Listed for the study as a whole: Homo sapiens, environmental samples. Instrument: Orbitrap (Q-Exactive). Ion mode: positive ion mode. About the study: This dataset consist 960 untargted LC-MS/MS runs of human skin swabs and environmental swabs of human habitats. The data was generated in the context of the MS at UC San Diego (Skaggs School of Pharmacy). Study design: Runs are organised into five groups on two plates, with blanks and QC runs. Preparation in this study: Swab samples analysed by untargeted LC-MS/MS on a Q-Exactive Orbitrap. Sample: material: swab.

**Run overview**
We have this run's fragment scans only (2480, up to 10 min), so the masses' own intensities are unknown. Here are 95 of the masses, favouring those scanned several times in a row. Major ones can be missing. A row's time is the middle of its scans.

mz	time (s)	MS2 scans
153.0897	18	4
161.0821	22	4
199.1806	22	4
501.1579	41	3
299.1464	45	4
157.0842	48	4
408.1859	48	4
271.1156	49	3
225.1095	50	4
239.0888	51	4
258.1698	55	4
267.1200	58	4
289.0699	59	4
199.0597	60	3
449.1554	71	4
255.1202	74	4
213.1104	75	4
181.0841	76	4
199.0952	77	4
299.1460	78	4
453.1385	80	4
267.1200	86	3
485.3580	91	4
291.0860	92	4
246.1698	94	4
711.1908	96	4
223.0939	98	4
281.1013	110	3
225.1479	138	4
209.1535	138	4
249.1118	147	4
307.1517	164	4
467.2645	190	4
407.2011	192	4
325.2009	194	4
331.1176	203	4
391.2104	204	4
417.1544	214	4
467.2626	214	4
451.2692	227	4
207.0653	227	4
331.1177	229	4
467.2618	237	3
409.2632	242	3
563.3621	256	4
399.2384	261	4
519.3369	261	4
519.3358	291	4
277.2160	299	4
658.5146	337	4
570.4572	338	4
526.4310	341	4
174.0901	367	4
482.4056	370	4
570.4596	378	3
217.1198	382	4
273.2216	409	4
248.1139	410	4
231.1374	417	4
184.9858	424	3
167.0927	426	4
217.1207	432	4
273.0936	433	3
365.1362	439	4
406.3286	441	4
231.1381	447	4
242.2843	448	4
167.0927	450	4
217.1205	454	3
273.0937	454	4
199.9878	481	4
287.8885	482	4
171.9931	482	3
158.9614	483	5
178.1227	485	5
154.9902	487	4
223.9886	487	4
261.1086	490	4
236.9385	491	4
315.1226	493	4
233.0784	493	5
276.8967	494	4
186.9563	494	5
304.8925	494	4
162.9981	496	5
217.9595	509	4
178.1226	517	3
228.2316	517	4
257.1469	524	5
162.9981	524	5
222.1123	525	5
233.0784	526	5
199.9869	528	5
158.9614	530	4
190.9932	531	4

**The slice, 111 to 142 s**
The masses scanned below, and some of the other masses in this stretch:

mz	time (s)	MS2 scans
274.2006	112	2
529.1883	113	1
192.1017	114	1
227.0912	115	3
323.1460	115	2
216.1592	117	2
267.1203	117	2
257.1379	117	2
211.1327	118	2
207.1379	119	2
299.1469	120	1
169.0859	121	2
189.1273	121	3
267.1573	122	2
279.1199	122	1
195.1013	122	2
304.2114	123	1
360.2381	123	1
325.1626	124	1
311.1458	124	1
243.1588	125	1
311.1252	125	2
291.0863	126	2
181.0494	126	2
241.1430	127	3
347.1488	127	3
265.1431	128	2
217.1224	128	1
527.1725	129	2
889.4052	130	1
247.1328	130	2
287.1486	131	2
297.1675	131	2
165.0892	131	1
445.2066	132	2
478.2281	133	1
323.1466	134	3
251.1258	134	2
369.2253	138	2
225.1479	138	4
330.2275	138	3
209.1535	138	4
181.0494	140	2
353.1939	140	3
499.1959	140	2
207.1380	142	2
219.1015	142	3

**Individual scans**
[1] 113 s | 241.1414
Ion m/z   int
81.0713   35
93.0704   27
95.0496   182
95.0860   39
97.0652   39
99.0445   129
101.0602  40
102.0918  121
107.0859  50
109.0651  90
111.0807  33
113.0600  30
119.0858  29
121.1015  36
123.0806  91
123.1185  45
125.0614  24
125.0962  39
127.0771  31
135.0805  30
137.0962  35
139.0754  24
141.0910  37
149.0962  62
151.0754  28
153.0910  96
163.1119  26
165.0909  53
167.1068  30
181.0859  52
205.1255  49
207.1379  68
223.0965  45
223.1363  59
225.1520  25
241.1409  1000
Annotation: Ion formula probably C11H22NaO4+. This scan alone may not settle the call. Confidence 0.77.
Assigned peaks:
241.1409: C11H22NaO4+ (precursor)
167.1068: C10H15O2+
163.1119: C11H15O+
141.0910: C8H13O2+
139.0754: C8H11O2+
137.0962: C9H13O+
119.0858: C9H11+
113.0600: C6H9O2+
111.0807: C7H11O+
109.0651: C7H9O+
107.0859: C8H11+
101.0602: C5H9O2+
99.0445: C5H7O2+
97.0652: C6H9O+
95.0860: C7H11+
95.0496: C6H7O+
93.0704: C7H9+

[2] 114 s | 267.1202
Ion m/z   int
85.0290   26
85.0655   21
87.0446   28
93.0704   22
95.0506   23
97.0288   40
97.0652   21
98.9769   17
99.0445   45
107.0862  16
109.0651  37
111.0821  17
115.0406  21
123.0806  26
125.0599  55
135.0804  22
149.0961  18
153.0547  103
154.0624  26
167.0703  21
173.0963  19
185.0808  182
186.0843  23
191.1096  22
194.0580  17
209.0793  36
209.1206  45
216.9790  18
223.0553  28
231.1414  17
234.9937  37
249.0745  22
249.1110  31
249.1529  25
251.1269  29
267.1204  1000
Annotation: C12H20NaO5+; most likely C12H20O5 as [M+Na]+. No structure assigned. This scan alone may not settle the call. Confidence 0.81.
Assigned peaks:
267.1204: C12H20NaO5+ (precursor)
249.1110: C12H18NaO4+
209.0793: C9H14NaO4+
185.0808: C9H13O4+
173.0963: C12H13O+
167.0703: C9H11O3+
154.0624: C8H10O3+•
153.0547: C8H9O3+
125.0599: C7H9O2+
109.0651: C7H9O+
107.0862: C8H11+
99.0445: C5H7O2+
97.0652: C6H9O+
97.0288: C5H5O2+
93.0704: C7H9+
87.0446: C4H7O2+
85.0655: C5H9O+
85.0290: C4H5O2+

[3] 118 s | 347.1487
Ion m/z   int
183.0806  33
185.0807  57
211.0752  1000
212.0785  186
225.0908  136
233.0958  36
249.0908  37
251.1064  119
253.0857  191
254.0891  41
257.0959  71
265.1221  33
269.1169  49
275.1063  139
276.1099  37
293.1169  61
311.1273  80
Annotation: Tentatively Oc1ccc2cc1-c1cc(ccc1O)CC(O)C(O)CC(O)C(O)C2 or a related isomer (C19H22O6, [M+H]+). Confidence 0.51.
Assigned peaks:
311.1273: C19H19O4+
293.1169: C19H17O3+
275.1063: C19H15O2+
269.1169: C17H17O3+
257.0959: C19H13O+
253.0857: C16H13O3+
251.1064: C17H15O2+
225.0908: C15H13O2+
211.0752: C14H11O2+
185.0807: C9H13O4+
Ranked candidates for C19H22O6 [M+H]+:
Oc1ccc2cc1-c1cc(ccc1O)CC(O)C(O)CC(O)C(O)C2, p=0.35
Oc1ccc2cc1-c1cc(ccc1O)CC(O)C(O)C(O)CC(O)C2, p=0.11
other, p=0.54

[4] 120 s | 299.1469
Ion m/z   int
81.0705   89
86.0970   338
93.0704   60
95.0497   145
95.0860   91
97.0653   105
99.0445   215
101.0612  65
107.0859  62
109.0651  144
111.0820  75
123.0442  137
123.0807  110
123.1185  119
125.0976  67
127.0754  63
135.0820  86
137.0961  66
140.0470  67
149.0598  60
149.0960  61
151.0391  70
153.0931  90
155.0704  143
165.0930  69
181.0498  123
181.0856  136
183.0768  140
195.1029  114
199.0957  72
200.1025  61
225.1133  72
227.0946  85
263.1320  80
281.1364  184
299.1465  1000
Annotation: Tentatively Coumaroyl agmatine, NC(N)=NCCCCNC(=O)C=Cc1ccc(O)cc1 or a related isomer (C14H20N4O2, [M+Na]+). Another ion of the same compound would help confirm this. Confidence 0.54.
Assigned peaks:
299.1465: C14H20N4NaO2+ (precursor)
225.1133: C13H13N4+
200.1025: C9H13N4Na+•
199.0957: C9H12N4Na+
195.1029: C12H14NNa+•
183.0768: C9H10N3Na+•
181.0498: C10H8NNaO+•
155.0704: C9H10NNa+•
151.0391: C9H6NNa+•
149.0598: C9H9O2+
140.0470: C8H7NNa+
137.0961: C9H13O+
127.0754: C7H11O2+
123.0442: C7H7O2+
109.0651: C7H9O+
107.0859: C8H11+
99.0445: C5H7O2+
97.0653: C6H9O+
95.0860: C7H11+
95.0497: C6H7O+
93.0704: C7H9+
86.0970: C5H12N+
81.0705: C6H9+

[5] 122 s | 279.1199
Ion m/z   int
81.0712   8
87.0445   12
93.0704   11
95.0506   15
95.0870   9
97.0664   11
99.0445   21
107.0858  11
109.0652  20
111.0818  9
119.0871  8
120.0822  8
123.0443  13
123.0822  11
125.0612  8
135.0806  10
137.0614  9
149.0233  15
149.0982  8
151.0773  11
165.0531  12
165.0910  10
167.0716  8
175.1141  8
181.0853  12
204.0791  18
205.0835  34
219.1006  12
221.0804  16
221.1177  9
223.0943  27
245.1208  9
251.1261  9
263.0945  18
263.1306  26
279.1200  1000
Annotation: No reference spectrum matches. No formula scored well. Precursor loses CO to 251.1261. Low-mass fragments fit 123.0443 C7H7O2+, 109.0652 C7H9O+, 107.0858 C8H11+, 99.0445 C5H7O2+, 93.0704 C7H9+, 87.0445 C4H7O2+.

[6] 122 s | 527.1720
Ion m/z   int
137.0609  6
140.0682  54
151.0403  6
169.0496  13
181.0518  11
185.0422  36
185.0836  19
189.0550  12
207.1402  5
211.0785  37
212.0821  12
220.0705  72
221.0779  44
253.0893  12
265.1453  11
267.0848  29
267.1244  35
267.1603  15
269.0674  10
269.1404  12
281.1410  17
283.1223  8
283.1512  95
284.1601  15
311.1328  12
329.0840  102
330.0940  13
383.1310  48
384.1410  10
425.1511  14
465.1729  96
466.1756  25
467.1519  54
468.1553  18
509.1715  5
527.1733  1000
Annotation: C22H32NaO13+; most likely C22H32O13 as [M+Na]+. No structure assigned. Confidence 0.78.
Assigned peaks:
527.1733: C22H32NaO13+ (precursor)
467.1519: C20H28NaO11+
465.1729: C21H30NaO10+
383.1310: C16H24NaO9+
330.0940: C14H18O9+•
329.0840: C12H18NaO9+
311.1328: C12H23O9+
283.1512: C13H24NaO5+
267.1603: C15H23O4+
267.0848: C11H16NaO6+
221.0779: C10H14NaO4+
220.0705: C10H13NaO4+•
189.0550: C11H9O3+
185.0422: C6H10NaO5+
169.0496: C8H9O4+
Ranked candidates for C22H32O13 [M+Na]+:
COc1cc(CC(O)CO)ccc1OC1OC(COC(=O)CC(C)(O)CC(=O)O)C(O)C(O)C1O (in silico), p=0.10
other, p=0.90

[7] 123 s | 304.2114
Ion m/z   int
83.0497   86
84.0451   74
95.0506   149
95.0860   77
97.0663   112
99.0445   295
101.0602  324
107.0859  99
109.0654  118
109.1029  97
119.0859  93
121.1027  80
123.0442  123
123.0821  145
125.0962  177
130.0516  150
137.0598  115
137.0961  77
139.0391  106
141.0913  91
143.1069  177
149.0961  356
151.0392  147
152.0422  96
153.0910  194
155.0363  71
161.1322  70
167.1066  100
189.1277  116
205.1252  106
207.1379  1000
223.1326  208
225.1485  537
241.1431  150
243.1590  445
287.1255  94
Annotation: C15H30NO5+; most likely C15H26O5 as [M+NH4]+. No structure assigned. This scan alone may not settle the call. Confidence 0.75.
Assigned peaks:
243.1590: C13H23O4+
241.1431: C13H21O4+
225.1485: C13H21O3+
223.1326: C13H19O3+
207.1379: C13H19O2+
189.1277: C13H17O+
167.1066: C10H15O2+
161.1322: C12H17+
151.0392: C8H7O3+
143.1069: C8H15O2+
141.0913: C8H13O2+
139.0391: C7H7O3+
137.0961: C9H13O+
137.0598: C8H9O2+
123.0442: C7H7O2+
119.0859: C9H11+
109.0654: C7H9O+
107.0859: C8H11+
101.0602: C5H9O2+
99.0445: C5H7O2+
95.0860: C7H11+
83.0497: C5H7O+

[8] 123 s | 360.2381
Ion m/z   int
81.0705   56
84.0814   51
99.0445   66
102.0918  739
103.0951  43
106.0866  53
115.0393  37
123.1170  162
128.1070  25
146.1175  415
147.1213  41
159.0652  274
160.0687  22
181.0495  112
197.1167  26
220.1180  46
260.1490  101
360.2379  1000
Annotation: C18H34NO6+; most likely C18H33NO6 as [M+H]+. No structure assigned. This scan alone may not settle the call. Confidence 0.90.
Assigned peaks:
360.2379: C18H34NO6+ (precursor)
260.1490: C12H22NO5+
220.1180: C9H18NO5+
181.0495: C9H9O4+
159.0652: C7H11O4+
146.1175: C7H16NO2+
123.1170: C9H15+
115.0393: C5H7O3+
106.0866: C4H12NO2+
102.0918: C5H12NO+
99.0445: C5H7O2+
84.0814: C5H10N+
81.0705: C6H9+

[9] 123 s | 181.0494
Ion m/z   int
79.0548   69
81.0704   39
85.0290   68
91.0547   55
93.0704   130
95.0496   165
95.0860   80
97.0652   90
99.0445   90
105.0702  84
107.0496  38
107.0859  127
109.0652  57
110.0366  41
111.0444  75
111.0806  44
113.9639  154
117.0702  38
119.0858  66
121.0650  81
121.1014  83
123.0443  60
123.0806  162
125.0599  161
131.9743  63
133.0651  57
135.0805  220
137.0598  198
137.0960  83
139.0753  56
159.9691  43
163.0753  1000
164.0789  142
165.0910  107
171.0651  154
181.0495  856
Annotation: Composition C9H9O4+; not identified further. Possibly formed in the source. Some main peaks are unassigned, so the spectrum may be mixed.

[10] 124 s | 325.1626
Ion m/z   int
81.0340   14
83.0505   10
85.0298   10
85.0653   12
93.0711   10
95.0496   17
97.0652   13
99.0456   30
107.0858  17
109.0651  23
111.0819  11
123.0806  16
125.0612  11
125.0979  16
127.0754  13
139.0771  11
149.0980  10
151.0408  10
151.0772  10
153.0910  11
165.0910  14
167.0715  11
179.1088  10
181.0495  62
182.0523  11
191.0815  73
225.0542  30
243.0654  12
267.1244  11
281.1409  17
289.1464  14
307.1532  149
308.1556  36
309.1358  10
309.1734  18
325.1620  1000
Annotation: Ion formula probably C15H26NaO6+. This scan alone may not settle the call.

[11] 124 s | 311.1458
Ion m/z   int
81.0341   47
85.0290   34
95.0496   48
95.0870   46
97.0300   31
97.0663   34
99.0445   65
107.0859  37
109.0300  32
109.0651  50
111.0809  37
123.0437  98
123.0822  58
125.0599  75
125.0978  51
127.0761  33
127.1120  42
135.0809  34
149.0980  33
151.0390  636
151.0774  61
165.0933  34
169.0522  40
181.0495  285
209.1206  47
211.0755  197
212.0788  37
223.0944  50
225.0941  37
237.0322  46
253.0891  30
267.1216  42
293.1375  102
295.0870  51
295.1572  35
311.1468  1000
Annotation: Ion formula probably C14H24NaO6+. Another ion of the same compound would help confirm this. Confidence 0.52.
Assigned peaks:
311.1468: C14H24NaO6+ (precursor)
267.1216: C12H20NaO5+
223.0944: C10H16NaO4+
151.0390: C8H7O3+
127.1120: C8H15O+
127.0761: C7H11O2+
125.0599: C7H9O2+
123.0437: C7H7O2+
111.0809: C7H11O+
109.0651: C7H9O+
107.0859: C8H11+
99.0445: C5H7O2+
95.0496: C6H7O+
85.0290: C4H5O2+
81.0341: C5H5O+

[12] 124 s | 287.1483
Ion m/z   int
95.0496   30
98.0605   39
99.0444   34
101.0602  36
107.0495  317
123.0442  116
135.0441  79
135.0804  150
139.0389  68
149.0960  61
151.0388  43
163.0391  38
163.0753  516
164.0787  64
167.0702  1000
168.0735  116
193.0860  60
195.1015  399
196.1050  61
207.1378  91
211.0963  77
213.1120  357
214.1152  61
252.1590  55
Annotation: C14H23O6+; most likely C14H22O6 as [M+H]+. No structure assigned. Confidence 0.88.
Assigned peaks:
213.1120: C11H17O4+
211.0963: C11H15O4+
207.1378: C13H19O2+
195.1015: C11H15O3+
193.0860: C11H13O3+
167.0702: C9H11O3+
151.0388: C8H7O3+
139.0389: C7H7O3+
135.0441: C8H7O2+
123.0442: C7H7O2+
107.0495: C7H7O+
Ranked candidates for C14H22O6 [M+H]+:
COc1cc(CCCO)cc(OC)c1OC(CO)CO, p=0.14
other, p=0.86

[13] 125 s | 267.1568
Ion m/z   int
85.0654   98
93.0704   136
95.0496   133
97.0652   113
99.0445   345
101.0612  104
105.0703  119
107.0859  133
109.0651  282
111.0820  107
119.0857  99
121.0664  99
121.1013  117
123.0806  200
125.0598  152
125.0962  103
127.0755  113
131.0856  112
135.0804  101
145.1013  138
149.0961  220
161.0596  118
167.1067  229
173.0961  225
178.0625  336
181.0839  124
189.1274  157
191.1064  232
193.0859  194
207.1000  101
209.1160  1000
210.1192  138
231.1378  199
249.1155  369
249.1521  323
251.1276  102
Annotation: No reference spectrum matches. No formula scored well. Low-mass fragments fit 127.0755 C7H11O2+, 99.0445 C5H7O2+, 97.0652 C6H9O+, 85.0654 C5H9O+.

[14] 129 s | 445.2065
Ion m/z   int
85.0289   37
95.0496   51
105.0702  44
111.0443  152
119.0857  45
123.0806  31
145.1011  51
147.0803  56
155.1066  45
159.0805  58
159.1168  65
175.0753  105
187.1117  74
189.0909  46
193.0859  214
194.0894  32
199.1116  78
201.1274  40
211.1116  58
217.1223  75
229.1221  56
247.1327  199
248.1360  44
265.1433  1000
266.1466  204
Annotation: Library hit: CC(C=CC1(O)C2(C)COC1(C)CC(OC1OC(CO)C(O)C(O)C1O)C2)=CC(=O)O; C21H32O10; [M+H]+. Isomers are not excluded. Compound class: Prenol lipids.
Assigned peaks:
265.1433: C15H21O4+
247.1327: C15H19O3+
229.1221: C15H17O2+
217.1223: C14H17O2+
211.1116: C15H15O+
201.1274: C14H17O+
199.1116: C14H15O+
193.0859: C11H13O3+
189.0909: C12H13O2+
187.1117: C13H15O+
175.0753: C11H11O2+
159.1168: C12H15+
159.0805: C11H11O+
147.0803: C10H11O+
145.1011: C11H13+
119.0857: C9H11+
111.0443: C6H7O2+
105.0702: C8H9+
95.0496: C6H7O+
85.0289: C4H5O2+

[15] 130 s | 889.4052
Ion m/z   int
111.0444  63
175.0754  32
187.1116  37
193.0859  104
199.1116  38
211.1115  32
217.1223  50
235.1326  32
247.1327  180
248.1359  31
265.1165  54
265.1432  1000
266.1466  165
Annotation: Elutes with scan 14, and together they fit one molecule, C21H32O10, as [M+H]+ there and [2M+H]+ here. From this scan alone: Tentatively dihydrophaseic acid 4-O-glucoside, CC(C=CC1(O)C2(C)COC1(C)CC(OC1OC(CO)C(O)C(O)C1O)C2)=CC(=O)O or a related isomer (C21H32O10, [2M+H]+). Another ion of the same compound would help confirm this. Confidence 0.57.
Assigned peaks:
265.1432: C15H21O4+
247.1327: C15H19O3+
217.1223: C14H17O2+
193.0859: C11H13O3+
111.0444: C6H7O2+

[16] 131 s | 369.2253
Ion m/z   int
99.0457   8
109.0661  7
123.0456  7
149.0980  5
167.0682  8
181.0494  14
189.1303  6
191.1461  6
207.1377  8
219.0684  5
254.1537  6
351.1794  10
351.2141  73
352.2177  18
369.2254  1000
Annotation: C18H34NaO6+; most likely C18H34O6 as [M+Na]+. No structure assigned. This scan alone may not settle the call. Confidence 0.89.
Assigned peaks:
369.2254: C18H34NaO6+ (precursor)
351.2141: C18H32NaO5+
167.0682: C7H12NaO3+
Ranked candidates for C18H34O6 [M+Na]+:
Phloionic acid, O=C(O)CCCCCCCC(O)C(O)CCCCCCCC(=O)O, p=0.11
13-(2,3-dihydroxycyclopentyl)-6,7-dihydroxytridecanoic acid, O=C(O)CCCCC(O)C(O)CCCCCCC1CCC(O)C1O, p=0.03
other, p=0.86

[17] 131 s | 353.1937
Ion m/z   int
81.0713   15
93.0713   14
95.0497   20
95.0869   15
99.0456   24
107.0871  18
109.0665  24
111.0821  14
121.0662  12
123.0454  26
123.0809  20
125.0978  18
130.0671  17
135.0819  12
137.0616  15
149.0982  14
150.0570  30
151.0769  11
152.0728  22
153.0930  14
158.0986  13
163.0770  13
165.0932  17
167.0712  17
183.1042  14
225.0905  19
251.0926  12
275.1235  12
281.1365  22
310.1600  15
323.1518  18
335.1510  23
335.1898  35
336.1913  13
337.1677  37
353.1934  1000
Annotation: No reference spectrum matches. No formula scored well. Low-mass fragments fit 95.0497 C6H7O+.

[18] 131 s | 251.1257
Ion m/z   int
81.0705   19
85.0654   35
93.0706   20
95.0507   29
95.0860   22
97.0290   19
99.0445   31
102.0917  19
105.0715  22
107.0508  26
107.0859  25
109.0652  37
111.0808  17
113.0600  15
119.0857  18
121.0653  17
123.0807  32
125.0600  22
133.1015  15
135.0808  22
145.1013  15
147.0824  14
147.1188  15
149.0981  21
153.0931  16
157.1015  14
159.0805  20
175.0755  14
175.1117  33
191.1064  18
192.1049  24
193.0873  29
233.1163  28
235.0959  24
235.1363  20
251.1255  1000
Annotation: C12H20NaO4+; most likely C12H20O4 as [M+Na]+. No structure assigned. Confidence 0.75.
Assigned peaks:
251.1255: C12H20NaO4+ (precursor)
191.1064: C12H15O2+
175.1117: C12H15O+
159.0805: C11H11O+
157.1015: C12H13+
145.1013: C11H13+
125.0600: C7H9O2+
121.0653: C8H9O+
119.0857: C9H11+
113.0600: C6H9O2+
111.0808: C7H11O+
109.0652: C7H9O+
107.0859: C8H11+
99.0445: C5H7O2+
97.0290: C5H5O2+
95.0860: C7H11+
93.0706: C7H9+
85.0654: C5H9O+
81.0705: C6H9+

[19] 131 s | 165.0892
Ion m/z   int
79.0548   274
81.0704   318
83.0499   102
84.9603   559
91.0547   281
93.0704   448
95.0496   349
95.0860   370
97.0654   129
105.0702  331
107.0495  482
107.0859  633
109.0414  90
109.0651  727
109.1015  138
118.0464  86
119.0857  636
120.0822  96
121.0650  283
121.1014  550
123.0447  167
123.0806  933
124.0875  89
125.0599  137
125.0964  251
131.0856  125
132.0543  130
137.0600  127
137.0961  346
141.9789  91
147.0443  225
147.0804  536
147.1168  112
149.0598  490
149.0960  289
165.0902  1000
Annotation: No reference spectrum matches. No formula scored well. Low-mass fragments fit 137.0961 C9H13O+, 131.0856 C10H11+, 121.0650 C8H9O+, 109.1015 C8H13+, 109.0651 C7H9O+, 107.0495 C7H7O+, 97.0654 C6H9O+, 95.0860 C7H11+, 95.0496 C6H7O+, 93.0704 C7H9+, 91.0547 C7H7+, 81.0704 C6H9+.

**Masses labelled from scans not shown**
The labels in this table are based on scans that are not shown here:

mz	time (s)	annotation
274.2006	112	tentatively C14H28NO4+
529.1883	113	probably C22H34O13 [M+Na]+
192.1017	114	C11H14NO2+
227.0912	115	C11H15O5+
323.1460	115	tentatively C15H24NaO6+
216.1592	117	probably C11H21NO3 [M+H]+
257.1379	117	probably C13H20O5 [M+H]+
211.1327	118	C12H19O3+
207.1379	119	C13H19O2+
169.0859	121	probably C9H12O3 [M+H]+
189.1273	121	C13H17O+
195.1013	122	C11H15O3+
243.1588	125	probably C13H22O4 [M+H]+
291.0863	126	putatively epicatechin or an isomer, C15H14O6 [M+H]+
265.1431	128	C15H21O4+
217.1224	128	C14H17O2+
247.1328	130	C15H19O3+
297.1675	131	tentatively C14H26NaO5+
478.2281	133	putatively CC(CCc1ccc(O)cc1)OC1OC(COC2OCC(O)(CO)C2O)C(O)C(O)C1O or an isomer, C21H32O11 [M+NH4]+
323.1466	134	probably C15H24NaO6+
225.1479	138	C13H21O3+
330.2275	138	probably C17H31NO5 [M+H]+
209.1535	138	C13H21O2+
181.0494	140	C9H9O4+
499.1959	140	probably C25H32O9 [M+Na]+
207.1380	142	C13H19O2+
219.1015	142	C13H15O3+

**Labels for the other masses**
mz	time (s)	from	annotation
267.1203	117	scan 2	probably C12H20O5 [M+Na]+
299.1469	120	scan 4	tentatively Coumaroyl agmatine or an isomer, C14H20N4O2 [M+Na]+
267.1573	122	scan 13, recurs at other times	unassigned (perhaps background, or a peak's tail)
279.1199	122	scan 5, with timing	probably [M+Na]+ of the molecule that gives 257.1379 (C13H20O5)
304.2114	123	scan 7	probably C15H26O5 [M+NH4]+
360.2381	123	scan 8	probably C18H33NO6 [M+H]+
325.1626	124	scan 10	tentatively C15H26NaO6+
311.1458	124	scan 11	tentatively C14H24NaO6+
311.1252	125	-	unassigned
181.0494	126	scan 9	probably C9H9O4+ (the spectrum may be mixed)
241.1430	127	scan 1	tentatively C11H22NaO4+
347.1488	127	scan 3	tentatively Oc1ccc2cc1-c1cc(ccc1O)CC(O)C(O)CC(O)C(O)C2 or an isomer, C19H22O6 [M+H]+
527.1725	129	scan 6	probably C22H32O13 [M+Na]+
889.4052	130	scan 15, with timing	tentatively dihydrophaseic acid 4-O-glucoside or an isomer, C21H32O10 [2M+H]+, though it may just be [2M+H]+ of the molecule that gives 445.2066 (C21H32O10)
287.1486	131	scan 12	probably C14H22O6 [M+H]+
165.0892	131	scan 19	unassigned
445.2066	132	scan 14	putatively CC(C=CC1(O)C2(C)COC1(C)CC(OC1OC(CO)C(O)C(O)C1O)C2)=CC(=O)O or an isomer, C21H32O10 [M+H]+
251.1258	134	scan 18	probably C12H20O4 [M+Na]+
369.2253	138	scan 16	probably C18H34O6 [M+Na]+
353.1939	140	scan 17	unassigned

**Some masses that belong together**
- At 117 s, 2 masses probably come from one molecule, C13H20O5: 257.1379 [M+H]+ and 279.1199 [M+Na]+.